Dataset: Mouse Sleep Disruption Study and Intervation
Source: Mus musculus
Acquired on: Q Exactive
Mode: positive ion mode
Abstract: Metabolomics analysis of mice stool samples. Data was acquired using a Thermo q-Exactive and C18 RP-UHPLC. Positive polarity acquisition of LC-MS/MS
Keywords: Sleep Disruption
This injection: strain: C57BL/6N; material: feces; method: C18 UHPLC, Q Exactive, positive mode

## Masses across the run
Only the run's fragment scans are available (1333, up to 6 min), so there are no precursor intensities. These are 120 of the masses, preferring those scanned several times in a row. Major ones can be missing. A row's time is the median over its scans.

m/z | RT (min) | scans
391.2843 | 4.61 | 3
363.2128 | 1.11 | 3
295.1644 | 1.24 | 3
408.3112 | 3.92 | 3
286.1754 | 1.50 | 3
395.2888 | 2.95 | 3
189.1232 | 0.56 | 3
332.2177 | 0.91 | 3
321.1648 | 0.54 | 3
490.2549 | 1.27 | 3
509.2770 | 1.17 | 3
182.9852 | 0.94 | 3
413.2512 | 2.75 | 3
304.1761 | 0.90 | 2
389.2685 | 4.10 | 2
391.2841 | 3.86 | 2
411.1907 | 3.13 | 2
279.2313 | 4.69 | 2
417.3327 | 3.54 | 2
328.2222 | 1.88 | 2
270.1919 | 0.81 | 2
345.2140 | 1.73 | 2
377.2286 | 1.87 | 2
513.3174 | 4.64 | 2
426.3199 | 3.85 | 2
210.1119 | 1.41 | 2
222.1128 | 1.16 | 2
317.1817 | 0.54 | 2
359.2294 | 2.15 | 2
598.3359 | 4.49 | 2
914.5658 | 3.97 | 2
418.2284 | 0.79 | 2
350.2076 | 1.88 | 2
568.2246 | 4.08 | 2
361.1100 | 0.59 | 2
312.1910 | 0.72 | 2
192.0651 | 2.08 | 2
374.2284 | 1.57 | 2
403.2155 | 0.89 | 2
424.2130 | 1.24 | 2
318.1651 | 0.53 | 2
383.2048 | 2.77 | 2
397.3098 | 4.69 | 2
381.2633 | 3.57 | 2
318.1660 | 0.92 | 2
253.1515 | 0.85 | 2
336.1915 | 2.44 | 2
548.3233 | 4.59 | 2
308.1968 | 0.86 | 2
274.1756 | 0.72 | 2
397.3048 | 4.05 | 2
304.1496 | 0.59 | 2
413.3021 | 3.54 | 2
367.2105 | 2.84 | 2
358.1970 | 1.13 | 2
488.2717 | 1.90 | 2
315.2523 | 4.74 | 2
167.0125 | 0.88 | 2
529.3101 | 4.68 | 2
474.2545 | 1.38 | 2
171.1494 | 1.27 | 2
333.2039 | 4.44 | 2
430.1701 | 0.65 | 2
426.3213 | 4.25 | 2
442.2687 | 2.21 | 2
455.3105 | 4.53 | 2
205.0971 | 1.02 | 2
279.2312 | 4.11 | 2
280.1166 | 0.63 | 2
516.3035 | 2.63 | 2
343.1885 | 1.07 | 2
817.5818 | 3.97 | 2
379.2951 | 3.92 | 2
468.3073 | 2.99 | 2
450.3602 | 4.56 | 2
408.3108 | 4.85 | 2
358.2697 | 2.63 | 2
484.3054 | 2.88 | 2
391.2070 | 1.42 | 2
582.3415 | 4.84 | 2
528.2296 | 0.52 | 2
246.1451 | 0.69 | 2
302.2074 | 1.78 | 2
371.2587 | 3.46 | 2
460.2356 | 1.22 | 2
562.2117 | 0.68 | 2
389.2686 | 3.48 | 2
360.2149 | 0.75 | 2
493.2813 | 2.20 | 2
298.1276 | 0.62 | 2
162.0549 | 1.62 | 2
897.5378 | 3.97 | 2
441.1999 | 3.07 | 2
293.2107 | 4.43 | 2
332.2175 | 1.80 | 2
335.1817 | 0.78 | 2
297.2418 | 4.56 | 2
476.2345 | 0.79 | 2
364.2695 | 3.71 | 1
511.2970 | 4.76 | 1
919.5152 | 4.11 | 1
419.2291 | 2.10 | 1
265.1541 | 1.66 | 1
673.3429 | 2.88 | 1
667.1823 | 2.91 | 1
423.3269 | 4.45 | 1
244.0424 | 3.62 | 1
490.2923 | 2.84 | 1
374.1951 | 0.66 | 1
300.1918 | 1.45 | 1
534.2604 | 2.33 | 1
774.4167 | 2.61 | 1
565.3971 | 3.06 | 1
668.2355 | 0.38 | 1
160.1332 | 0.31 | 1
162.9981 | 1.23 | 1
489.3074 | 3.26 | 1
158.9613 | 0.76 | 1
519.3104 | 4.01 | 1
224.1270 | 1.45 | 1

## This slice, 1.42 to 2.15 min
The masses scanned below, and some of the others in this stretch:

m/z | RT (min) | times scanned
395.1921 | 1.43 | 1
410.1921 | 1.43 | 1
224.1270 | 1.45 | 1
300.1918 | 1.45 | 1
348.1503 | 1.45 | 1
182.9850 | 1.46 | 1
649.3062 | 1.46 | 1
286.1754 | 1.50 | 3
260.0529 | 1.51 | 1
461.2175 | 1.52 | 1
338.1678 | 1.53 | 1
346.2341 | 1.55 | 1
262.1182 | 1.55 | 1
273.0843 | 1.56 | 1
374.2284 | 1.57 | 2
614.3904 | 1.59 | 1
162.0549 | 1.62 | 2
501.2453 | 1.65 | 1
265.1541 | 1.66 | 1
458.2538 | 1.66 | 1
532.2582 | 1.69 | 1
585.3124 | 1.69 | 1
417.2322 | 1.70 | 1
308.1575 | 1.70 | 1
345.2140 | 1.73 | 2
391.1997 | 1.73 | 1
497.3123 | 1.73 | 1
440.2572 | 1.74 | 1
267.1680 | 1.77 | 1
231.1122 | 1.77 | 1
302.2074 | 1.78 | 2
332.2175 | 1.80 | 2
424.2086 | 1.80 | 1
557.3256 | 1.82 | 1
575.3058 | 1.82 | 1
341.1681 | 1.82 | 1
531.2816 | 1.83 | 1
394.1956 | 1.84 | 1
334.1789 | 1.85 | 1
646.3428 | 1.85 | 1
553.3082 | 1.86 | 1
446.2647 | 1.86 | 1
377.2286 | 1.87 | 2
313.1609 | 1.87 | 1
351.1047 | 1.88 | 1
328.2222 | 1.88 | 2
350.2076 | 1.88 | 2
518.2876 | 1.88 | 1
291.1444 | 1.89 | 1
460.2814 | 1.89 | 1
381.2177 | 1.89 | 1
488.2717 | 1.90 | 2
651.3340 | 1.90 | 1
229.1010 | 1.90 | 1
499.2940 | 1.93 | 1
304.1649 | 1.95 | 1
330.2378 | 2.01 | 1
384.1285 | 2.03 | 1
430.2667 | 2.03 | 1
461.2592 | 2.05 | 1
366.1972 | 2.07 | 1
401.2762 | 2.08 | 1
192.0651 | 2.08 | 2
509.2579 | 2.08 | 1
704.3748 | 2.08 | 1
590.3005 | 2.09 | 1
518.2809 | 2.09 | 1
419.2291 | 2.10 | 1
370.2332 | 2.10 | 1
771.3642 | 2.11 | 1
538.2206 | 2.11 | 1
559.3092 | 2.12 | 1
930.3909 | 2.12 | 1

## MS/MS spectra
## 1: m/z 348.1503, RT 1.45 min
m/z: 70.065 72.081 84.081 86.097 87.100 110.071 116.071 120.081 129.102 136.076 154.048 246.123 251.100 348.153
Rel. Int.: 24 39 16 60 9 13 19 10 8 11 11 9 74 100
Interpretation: Likely formula C15H23N3O5 ([M+Na]+, ion C15H23N3NaO5+). Confidence 0.81.
Assigned peaks: 70.065 C4H8N+ | 72.081 C4H10N+ | 84.081 C5H10N+ | 86.097 C5H12N+ | 110.071 C5H8N3+ | 116.071 C5H10NO2+ | 129.102 C6H13N2O+ | 136.076 C8H10NO+ | 154.048 C5H9NNaO3+ loss of C10H14N2O2 | 246.123 C13H16N3O2+ | 251.100 C10H16N2NaO4+ loss of C5H7NO | 348.153 C15H23N3NaO5+ precursor

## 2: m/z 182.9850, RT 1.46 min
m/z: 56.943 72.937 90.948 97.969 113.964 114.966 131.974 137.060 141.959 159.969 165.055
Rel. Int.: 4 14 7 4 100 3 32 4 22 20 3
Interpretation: Reads as inorganic or metal-containing ion. Confidence 0.80.

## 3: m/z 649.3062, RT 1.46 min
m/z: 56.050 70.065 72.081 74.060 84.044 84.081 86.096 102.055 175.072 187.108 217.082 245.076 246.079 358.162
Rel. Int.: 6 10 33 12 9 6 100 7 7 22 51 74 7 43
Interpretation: Likely formula C26H44N6O13 ([M+H]+, ion C26H45N6O13+). Confidence 0.88. Likely class: Polypeptides.
Assigned peaks: 56.050 C3H6N+ | 70.065 C4H8N+ | 72.081 C4H10N+ | 74.060 C3H8NO+ | 84.044 C4H6NO+ | 84.081 C5H10N+ | 86.096 C5H12N+ | 102.055 C4H8NO2+ | 187.108 C8H15N2O3+ | 245.076 C9H13N2O6+

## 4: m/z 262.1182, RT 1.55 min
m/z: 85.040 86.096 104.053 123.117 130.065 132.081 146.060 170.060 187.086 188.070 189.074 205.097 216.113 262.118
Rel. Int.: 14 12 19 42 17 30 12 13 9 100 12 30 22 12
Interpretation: The ion is C13H16N3O3+. Confidence 0.99. Likely class: Carboxylic acids and derivatives.
Assigned peaks: 85.040 C3H5N2O+ loss of C10H11NO2 | 86.096 C5H12N+ loss of C8H4N2O3 | 130.065 C9H8N+ loss of C4H8N2O3 | 132.081 C9H10N+ loss of C4H6N2O3 | 146.060 C9H8NO+ loss of C4H8N2O2 | 170.060 C11H8NO+ loss of C2H8N2O2 | 187.086 C11H11N2O+ loss of C2H5NO2 | 188.070 C11H10NO2+ loss of C2H6N2O | 205.097 C11H13N2O2+ loss of C2H3NO | 216.113 C12H14N3O+ loss of CH2O2 | 262.118 C13H16N3O3+ precursor

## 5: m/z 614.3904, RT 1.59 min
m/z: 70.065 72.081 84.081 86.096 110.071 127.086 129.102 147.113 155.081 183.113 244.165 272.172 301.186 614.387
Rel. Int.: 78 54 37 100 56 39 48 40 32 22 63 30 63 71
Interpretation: Likely formula C28H51N7O8 ([M+H]+, ion C28H52N7O8+). Confidence 0.97. Likely class: Polypeptides.
Assigned peaks: 70.065 C4H8N+ | 72.081 C4H10N+ | 84.081 C5H10N+ | 86.096 C5H12N+ | 110.071 C5H8N3+ | 127.086 C6H11N2O+ | 129.102 C6H13N2O+ | 147.113 C6H15N2O2+ | 155.081 C7H11N2O2+ | 183.113 C9H15N2O2+ | 244.165 C11H22N3O3+ | 272.172 C11H22N5O3+ | 301.186 C13H25N4O4+ | 614.387 C28H52N7O8+ precursor
Possible structures for C28H51N7O8 [M+H]+ (probability): CC(C)CC(NC(=O)C(NC(=O)C(N)C(C)C)C(C)O)C(=O)NCC(=O)N1CCCC1C(=O)NC(CCCCN)C(=O)O (in silico): 0.14 | other: 0.86

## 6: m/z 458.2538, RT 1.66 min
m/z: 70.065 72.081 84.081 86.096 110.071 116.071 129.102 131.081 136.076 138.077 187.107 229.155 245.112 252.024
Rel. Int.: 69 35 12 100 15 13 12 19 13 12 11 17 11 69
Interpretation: Fragments with one fitting formula: 136.076 C8H10NO+, 131.081 C5H11N2O2+, 116.071 C5H10NO2+, 110.071 C5H8N3+, 86.096 C5H12N+, 84.081 C5H10N+, 72.081 C4H10N+, 70.065 C4H8N+. Possible markers: 86.096 (leucine or isoleucine immonium), 70.065 (proline immonium).

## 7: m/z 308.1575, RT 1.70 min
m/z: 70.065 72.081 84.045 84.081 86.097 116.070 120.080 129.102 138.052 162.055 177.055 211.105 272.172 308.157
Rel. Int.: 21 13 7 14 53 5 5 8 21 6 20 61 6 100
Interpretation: Likely formula C13H23N3O4 ([M+Na]+, ion C13H23N3NaO4+). Confidence 0.90.
Assigned peaks: 70.065 C4H8N+ | 72.081 C4H10N+ | 84.045 C4H6NO+ | 84.081 C5H10N+ | 86.097 C5H12N+ | 116.070 C5H10NO2+ loss of C8H13N2NaO2 | 129.102 C6H13N2O+ loss of C7H10NNaO3 | 138.052 C5H9NNaO2+ loss of C8H14N2O2 | 162.055 C9H8NO2+ | 177.055 C10H9O3+ | 211.105 C8H16N2NaO3+ loss of C5H7NO | 308.157 C13H23N3NaO4+ precursor

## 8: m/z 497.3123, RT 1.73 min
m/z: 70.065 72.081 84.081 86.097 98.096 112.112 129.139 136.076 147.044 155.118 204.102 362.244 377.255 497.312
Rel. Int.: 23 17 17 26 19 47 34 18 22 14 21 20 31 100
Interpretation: Likely formula C28H40N4O4 ([M+H]+, ion C28H41N4O4+). Confidence 0.91.
Assigned peaks: 70.065 C4H8N+ | 72.081 C4H10N+ | 84.081 C5H10N+ | 86.097 C5H12N+ | 98.096 C6H12N+ | 112.112 C7H14N+ | 129.139 C7H17N2+ | 136.076 C8H10NO+ | 147.044 C9H7O2+ | 155.118 C8H15N2O+ | 204.102 C12H14NO2+ | 362.244 C20H32N3O3+ loss of C8H9NO | 377.255 C20H33N4O3+ loss of C8H8O | 497.312 C28H41N4O4+ precursor
Possible structures for C28H40N4O4 [M+H]+ (probability): O=C1CC(c2ccc(O)cc2)NCCCNCCCCN(C(=O)CCc2ccc(O)cc2)CCCN1 (in silico): 0.20 | other: 0.80

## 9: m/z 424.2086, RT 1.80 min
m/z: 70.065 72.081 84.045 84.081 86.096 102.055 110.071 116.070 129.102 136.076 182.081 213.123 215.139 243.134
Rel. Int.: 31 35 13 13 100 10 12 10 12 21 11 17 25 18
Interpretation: [M+H]+ of C20H29N3O7; a weak lead is Glu-Leu-Tyr, CC(C)CC(NC(=O)C(N)CCC(=O)O)C(=O)NC(Cc1ccc(O)cc1)C(=O)O or something close to it. Confidence 0.52. Likely class: Polypeptides.
Assigned peaks: 70.065 C4H8N+ | 72.081 C4H10N+ | 84.045 C4H6NO+ | 84.081 C5H10N+ | 86.096 C5H12N+ | 102.055 C4H8NO2+ | 110.071 C5H8N3+ | 116.070 C5H10NO2+ | 129.102 C6H13N2O+ | 136.076 C8H10NO+ | 182.081 C9H12NO3+ | 213.123 C10H17N2O3+ | 215.139 C10H19N2O3+ | 243.134 C11H19N2O4+ loss of C9H11NO3
Possible structures for C20H29N3O7 [M+H]+ (probability): Glu-Leu-Tyr, CC(C)CC(NC(=O)C(N)CCC(=O)O)C(=O)NC(Cc1ccc(O)cc1)C(=O)O: 0.07 | Leu-Glu-Tyr, CC(C)CC(N)C(=O)NC(CCC(=O)O)C(=O)NC(Cc1ccc(O)cc1)C(=O)O: 0.05 | Glu-Ile-Tyr, CCC(C)C(NC(=O)C(N)CCC(=O)O)C(=O)NC(Cc1ccc(O)cc1)C(=O)O: 0.04 | Ile-Glu-Tyr, CCC(C)C(N)C(=O)NC(CCC(=O)O)C(=O)NC(Cc1ccc(O)cc1)C(=O)O: 0.03 | other: 0.81

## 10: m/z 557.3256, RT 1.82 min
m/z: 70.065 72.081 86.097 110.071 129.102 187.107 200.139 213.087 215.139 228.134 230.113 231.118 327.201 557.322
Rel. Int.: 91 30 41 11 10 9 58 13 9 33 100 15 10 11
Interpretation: Likely formula C25H44N6O8 ([M+H]+, ion C25H45N6O8+). A better scan would help confirm this. Confidence 0.74.
Assigned peaks: 70.065 C4H8N+ | 72.081 C4H10N+ | 86.097 C5H12N+ | 110.071 C5H8N3+ | 129.102 C6H13N2O+ | 187.107 C8H15N2O3+ | 200.139 C9H18N3O2+ | 213.087 C9H13N2O4+ | 215.139 C10H19N2O3+ | 228.134 C10H18N3O3+ | 230.113 C9H16N3O4+

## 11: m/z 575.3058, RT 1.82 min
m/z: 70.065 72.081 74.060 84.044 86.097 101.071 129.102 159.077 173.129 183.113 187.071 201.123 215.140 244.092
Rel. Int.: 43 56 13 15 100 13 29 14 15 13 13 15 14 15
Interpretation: Likely formula C24H42N6O10 ([M+H]+, ion C24H43N6O10+). A better scan would help confirm this. Confidence 0.81.
Assigned peaks: 70.065 C4H8N+ | 72.081 C4H10N+ | 74.060 C3H8NO+ | 84.044 C4H6NO+ | 86.097 C5H12N+ | 101.071 C4H9N2O+ | 129.102 C6H13N2O+ | 159.077 C6H11N2O3+ | 173.129 C8H17N2O2+ | 183.113 C9H15N2O2+ | 187.071 C7H11N2O4+ | 201.123 C9H17N2O3+ | 215.140 C10H19N2O3+ | 244.092 C9H14N3O5+

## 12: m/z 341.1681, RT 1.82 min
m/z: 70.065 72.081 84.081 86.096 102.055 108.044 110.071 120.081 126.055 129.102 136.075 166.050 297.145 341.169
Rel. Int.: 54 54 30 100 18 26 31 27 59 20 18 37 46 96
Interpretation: Fragments with one fitting formula: 110.071 C5H8N3+, 102.055 C4H8NO2+, 86.096 C5H12N+, 84.081 C5H10N+, 72.081 C4H10N+, 70.065 C4H8N+. Possible markers: 110.071 (histidine immonium), 86.096 (leucine or isoleucine immonium), 84.081 (lysine or pipecolate immonium).

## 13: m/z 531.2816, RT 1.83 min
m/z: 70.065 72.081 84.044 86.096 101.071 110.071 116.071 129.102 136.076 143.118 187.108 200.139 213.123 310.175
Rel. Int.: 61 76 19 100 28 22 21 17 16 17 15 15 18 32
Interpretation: Fragments with one fitting formula: 136.076 C8H10NO+, 116.071 C5H10NO2+, 101.071 C4H9N2O+, 86.096 C5H12N+, 84.044 C4H6NO+, 72.081 C4H10N+, 70.065 C4H8N+. Possible markers: 136.076 (tyrosine immonium), 86.096 (leucine or isoleucine immonium), 84.044 (glutamate or glutamine fragment). Candidate ion formulas, none certain: C27H39N4O7+ 0.10.

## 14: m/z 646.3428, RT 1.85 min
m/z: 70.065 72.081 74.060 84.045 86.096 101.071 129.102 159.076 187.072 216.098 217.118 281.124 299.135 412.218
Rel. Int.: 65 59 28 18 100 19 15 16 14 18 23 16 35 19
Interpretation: Fragments with one fitting formula: 159.076 C6H11N2O3+, 101.071 C4H9N2O+, 86.096 C5H12N+, 84.045 C4H6NO+, 74.060 C3H8NO+, 72.081 C4H10N+, 70.065 C4H8N+. Possible markers: 86.096 (leucine or isoleucine immonium), 84.045 (glutamate or glutamine fragment), 70.065 (proline immonium).

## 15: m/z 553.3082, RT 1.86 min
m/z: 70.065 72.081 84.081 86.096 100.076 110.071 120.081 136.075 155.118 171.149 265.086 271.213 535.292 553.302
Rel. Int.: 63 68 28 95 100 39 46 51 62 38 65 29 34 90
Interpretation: Fragments with one fitting formula: 110.071 C5H8N3+, 86.096 C5H12N+, 84.081 C5H10N+, 72.081 C4H10N+, 70.065 C4H8N+. Possible markers: 110.071 (histidine immonium), 86.096 (leucine or isoleucine immonium), 84.081 (lysine or pipecolate immonium).

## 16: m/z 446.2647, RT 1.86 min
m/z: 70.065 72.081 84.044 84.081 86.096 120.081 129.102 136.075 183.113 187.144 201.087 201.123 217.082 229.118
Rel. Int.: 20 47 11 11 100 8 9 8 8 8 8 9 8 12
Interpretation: Fragments with one fitting formula: 86.096 C5H12N+, 84.081 C5H10N+, 84.044 C4H6NO+, 72.081 C4H10N+, 70.065 C4H8N+. Possible markers: 86.096 (leucine or isoleucine immonium), 70.065 (proline immonium). Candidate ion formulas, none certain: C24H36N3O5+ 0.33.

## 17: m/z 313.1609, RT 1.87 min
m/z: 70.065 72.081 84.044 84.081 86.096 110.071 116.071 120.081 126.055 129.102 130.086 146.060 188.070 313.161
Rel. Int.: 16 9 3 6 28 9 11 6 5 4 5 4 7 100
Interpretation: Fragments with one fitting formula: 116.071 C5H10NO2+, 110.071 C5H8N3+, 86.096 C5H12N+, 84.081 C5H10N+, 84.044 C4H6NO+, 72.081 C4H10N+, 70.065 C4H8N+. Possible markers: 110.071 (histidine immonium), 86.096 (leucine or isoleucine immonium), 84.081 (lysine or pipecolate immonium).

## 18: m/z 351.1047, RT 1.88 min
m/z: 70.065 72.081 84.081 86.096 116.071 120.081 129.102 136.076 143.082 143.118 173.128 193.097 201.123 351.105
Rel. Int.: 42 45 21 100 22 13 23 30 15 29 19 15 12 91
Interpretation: Fragments with one fitting formula: 143.082 C6H11N2O2+, 116.071 C5H10NO2+, 86.096 C5H12N+, 84.081 C5H10N+, 72.081 C4H10N+, 70.065 C4H8N+. Possible markers: 86.096 (leucine or isoleucine immonium), 84.081 (lysine or pipecolate immonium), 70.065 (proline immonium). Candidate ion formulas, none certain: C12H19N2O10+ 0.14.

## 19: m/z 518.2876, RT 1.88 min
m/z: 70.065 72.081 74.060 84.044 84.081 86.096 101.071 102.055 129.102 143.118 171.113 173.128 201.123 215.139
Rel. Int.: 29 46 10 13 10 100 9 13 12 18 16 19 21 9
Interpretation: Fragments with one fitting formula: 102.055 C4H8NO2+, 101.071 C4H9N2O+, 86.096 C5H12N+, 84.081 C5H10N+, 84.044 C4H6NO+, 74.060 C3H8NO+, 72.081 C4H10N+, 70.065 C4H8N+. Possible markers: 86.096 (leucine or isoleucine immonium), 70.065 (proline immonium).

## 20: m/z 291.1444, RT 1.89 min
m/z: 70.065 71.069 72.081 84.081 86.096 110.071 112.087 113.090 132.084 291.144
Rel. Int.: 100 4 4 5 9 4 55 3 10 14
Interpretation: Candidate ion formulas, none certain: C14H19N4O3+ 0.80. Top candidate: [M+H]+ of C14H18N4O3. If C14H19N4O3+: peaks explained: 112.087 C5H10N3+, 86.096 C5H12N+, 84.081 C5H10N+, 72.081 C4H10N+, 70.065 C4H8N+.

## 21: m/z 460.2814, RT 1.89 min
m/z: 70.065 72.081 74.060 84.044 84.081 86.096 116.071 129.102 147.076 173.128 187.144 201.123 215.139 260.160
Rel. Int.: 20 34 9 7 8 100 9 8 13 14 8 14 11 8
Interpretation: Fragments with one fitting formula: 147.076 C5H11N2O3+, 116.071 C5H10NO2+, 86.096 C5H12N+, 84.081 C5H10N+, 84.044 C4H6NO+, 74.060 C3H8NO+, 72.081 C4H10N+, 70.065 C4H8N+. Possible markers: 86.096 (leucine or isoleucine immonium), 70.065 (proline immonium). Candidate ion formulas, none certain: C25H38N3O5+ 0.11.

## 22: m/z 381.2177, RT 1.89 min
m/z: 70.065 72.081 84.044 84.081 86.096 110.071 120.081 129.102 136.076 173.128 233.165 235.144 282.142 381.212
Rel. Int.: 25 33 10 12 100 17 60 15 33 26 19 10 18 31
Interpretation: Fragments with one fitting formula: 86.096 C5H12N+, 84.081 C5H10N+, 84.044 C4H6NO+, 72.081 C4H10N+, 70.065 C4H8N+. Possible markers: 86.096 (leucine or isoleucine immonium), 70.065 (proline immonium). Candidate ion formulas, none certain: C23H29N2O3+ 0.20.

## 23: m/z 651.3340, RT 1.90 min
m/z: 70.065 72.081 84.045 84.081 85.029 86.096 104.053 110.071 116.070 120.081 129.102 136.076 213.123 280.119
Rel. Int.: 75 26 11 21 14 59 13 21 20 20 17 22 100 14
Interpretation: Fragments with one fitting formula: 136.076 C8H10NO+, 116.070 C5H10NO2+, 110.071 C5H8N3+, 86.096 C5H12N+, 85.029 C4H5O2+, 84.081 C5H10N+, 84.045 C4H6NO+, 72.081 C4H10N+, 70.065 C4H8N+. Possible markers: 136.076 (tyrosine immonium), 110.071 (histidine immonium), 86.096 (leucine or isoleucine immonium). Candidate ion formulas, none certain: C29H51N2O14+ 0.23.

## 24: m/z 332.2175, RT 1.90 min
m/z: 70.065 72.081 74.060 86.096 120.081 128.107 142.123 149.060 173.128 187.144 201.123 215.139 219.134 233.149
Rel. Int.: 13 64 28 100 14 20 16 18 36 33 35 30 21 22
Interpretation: Likely formula C15H29N3O5 ([M+H]+, ion C15H30N3O5+). Confidence 0.98. Likely class: Polypeptides.
Assigned peaks: 70.065 C4H8N+ | 72.081 C4H10N+ | 74.060 C3H8NO+ | 86.096 C5H12N+ | 128.107 C7H14NO+ | 142.123 C8H16NO+ loss of C7H14N2O4 | 149.060 C9H9O2+ | 173.128 C8H17N2O2+ loss of C7H13NO3 | 187.144 C9H19N2O2+ loss of C6H11NO3 | 201.123 C9H17N2O3+ loss of C6H13NO2 | 215.139 C10H19N2O3+ loss of C5H11NO2 | 219.134 C9H19N2O4+ loss of C6H11NO | 233.149 C10H21N2O4+ loss of C5H9NO
Possible structures for C15H29N3O5 [M+H]+ (probability): Leu-Thr-Val, CC(C)CC(N)C(=O)NC(C(=O)NC(C(=O)O)C(C)C)C(C)O: 0.07 | Val-Thr-Leu, CC(C)CC(NC(=O)C(NC(=O)C(N)C(C)C)C(C)O)C(=O)O: 0.07 | other: 0.86

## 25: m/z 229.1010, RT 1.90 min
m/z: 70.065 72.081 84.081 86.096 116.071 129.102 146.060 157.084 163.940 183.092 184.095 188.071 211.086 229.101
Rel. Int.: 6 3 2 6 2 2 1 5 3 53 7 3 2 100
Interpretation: Fragments with one fitting formula: 86.096 C5H12N+, 72.081 C4H10N+, 70.065 C4H8N+.

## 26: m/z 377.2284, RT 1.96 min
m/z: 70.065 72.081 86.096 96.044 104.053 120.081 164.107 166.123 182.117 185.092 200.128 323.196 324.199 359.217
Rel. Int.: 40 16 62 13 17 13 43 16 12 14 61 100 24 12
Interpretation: Likely formula C17H32N2O7 ([M+H]+, ion C17H33N2O7+). Confidence 0.89.
Assigned peaks: 70.065 C4H8N+ | 72.081 C4H10N+ | 86.096 C5H12N+ | 96.044 C5H6NO+ | 164.107 C10H14NO+ | 166.123 C10H16NO+ | 182.117 C10H16NO2+ loss of C7H17NO5 | 185.092 C8H13N2O3+ loss of C9H20O4 | 200.128 C10H18NO3+ loss of C7H15NO4 | 323.196 C17H27N2O4+ loss of 3 H2O | 359.217 C17H31N2O6+ loss of H2O

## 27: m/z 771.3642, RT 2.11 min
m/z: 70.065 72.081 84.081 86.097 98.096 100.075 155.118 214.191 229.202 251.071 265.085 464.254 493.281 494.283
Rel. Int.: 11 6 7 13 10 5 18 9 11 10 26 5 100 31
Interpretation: Fragments with one fitting formula: 98.096 C6H12N+, 86.097 C5H12N+, 84.081 C5H10N+, 72.081 C4H10N+, 70.065 C4H8N+.

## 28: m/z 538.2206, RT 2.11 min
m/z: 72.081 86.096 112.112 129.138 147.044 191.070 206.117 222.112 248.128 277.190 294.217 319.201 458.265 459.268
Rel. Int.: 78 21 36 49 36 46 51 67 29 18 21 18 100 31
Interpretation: Likely formula C25H35N3O8S ([M+H]+, ion C25H36N3O8S+). Confidence 0.87.
Assigned peaks: 72.081 C4H10N+ | 86.096 C5H12N+ | 112.112 C7H14N+ | 129.138 C7H17N2+ | 147.044 C9H7O2+ | 191.070 C11H11O3+ | 206.117 C12H16NO2+ | 222.112 C12H16NO3+ | 248.128 C14H18NO3+ | 277.190 C16H25N2O2+ | 294.217 C16H28N3O2+ | 319.201 C18H27N2O3+ | 458.265 C25H36N3O5+ loss of SO3

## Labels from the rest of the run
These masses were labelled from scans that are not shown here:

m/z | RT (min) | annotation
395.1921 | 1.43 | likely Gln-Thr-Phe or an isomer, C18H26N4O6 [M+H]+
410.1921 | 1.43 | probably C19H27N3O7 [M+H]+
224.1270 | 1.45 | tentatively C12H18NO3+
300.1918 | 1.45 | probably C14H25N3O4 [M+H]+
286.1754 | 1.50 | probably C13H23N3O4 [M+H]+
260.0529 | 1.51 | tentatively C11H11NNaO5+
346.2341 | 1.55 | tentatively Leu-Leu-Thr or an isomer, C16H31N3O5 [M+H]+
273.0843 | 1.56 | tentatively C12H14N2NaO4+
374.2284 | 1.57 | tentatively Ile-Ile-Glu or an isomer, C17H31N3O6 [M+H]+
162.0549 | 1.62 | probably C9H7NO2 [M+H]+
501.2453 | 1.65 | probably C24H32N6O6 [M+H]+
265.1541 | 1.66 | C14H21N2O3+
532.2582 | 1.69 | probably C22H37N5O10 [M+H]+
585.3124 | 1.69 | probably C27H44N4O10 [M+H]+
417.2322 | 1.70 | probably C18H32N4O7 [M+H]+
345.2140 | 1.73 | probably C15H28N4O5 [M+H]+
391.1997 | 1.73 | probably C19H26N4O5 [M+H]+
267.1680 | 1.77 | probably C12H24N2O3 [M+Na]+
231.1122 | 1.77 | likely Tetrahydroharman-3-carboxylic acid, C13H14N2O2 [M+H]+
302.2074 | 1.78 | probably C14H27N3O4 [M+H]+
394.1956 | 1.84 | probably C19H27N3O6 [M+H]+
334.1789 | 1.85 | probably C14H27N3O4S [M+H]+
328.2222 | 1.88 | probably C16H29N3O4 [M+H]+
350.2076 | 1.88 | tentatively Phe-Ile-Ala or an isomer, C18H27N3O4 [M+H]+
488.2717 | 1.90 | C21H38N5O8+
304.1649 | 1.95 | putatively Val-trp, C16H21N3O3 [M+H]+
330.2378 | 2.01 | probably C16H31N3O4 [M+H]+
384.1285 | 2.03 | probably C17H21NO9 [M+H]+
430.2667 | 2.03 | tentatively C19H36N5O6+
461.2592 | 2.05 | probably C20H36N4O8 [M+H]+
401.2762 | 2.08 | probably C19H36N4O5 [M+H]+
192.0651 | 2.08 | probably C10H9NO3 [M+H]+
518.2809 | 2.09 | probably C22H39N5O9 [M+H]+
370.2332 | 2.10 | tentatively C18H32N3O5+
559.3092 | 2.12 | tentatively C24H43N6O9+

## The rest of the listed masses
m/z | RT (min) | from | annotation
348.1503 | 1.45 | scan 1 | probably C15H23N3O5 [M+Na]+
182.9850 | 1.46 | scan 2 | probably an inorganic or metal-containing ion
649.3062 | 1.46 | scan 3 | probably C26H44N6O13 [M+H]+
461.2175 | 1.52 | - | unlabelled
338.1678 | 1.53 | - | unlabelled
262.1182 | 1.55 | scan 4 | C13H16N3O3+
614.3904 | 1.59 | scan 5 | probably C28H51N7O8 [M+H]+
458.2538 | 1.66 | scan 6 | unlabelled
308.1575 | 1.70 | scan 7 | probably C13H23N3O4 [M+Na]+
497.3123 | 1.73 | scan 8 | probably C28H40N4O4 [M+H]+
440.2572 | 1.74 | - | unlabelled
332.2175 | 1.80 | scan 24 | probably C15H29N3O5 [M+H]+
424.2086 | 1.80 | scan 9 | tentatively Glu-Leu-Tyr or an isomer, C20H29N3O7 [M+H]+
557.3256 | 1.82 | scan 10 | probably C25H44N6O8 [M+H]+
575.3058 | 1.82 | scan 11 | probably C24H42N6O10 [M+H]+
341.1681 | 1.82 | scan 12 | unlabelled
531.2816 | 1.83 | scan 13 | unlabelled
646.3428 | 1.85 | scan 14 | unlabelled
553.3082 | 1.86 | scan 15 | unlabelled
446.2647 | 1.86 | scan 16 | unlabelled
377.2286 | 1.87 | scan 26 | probably C17H32N2O7 [M+H]+
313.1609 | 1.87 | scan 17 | unlabelled
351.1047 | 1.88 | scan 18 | unlabelled
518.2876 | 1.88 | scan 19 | unlabelled
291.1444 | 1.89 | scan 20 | unlabelled
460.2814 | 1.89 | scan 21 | unlabelled
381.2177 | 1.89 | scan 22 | unlabelled
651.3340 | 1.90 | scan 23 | unlabelled
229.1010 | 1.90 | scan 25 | unlabelled
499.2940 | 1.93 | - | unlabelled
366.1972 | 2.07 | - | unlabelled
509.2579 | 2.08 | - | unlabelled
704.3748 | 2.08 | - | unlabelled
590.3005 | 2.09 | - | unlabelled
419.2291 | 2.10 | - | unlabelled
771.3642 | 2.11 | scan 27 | unlabelled
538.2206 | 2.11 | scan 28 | probably C25H35N3O8S [M+H]+
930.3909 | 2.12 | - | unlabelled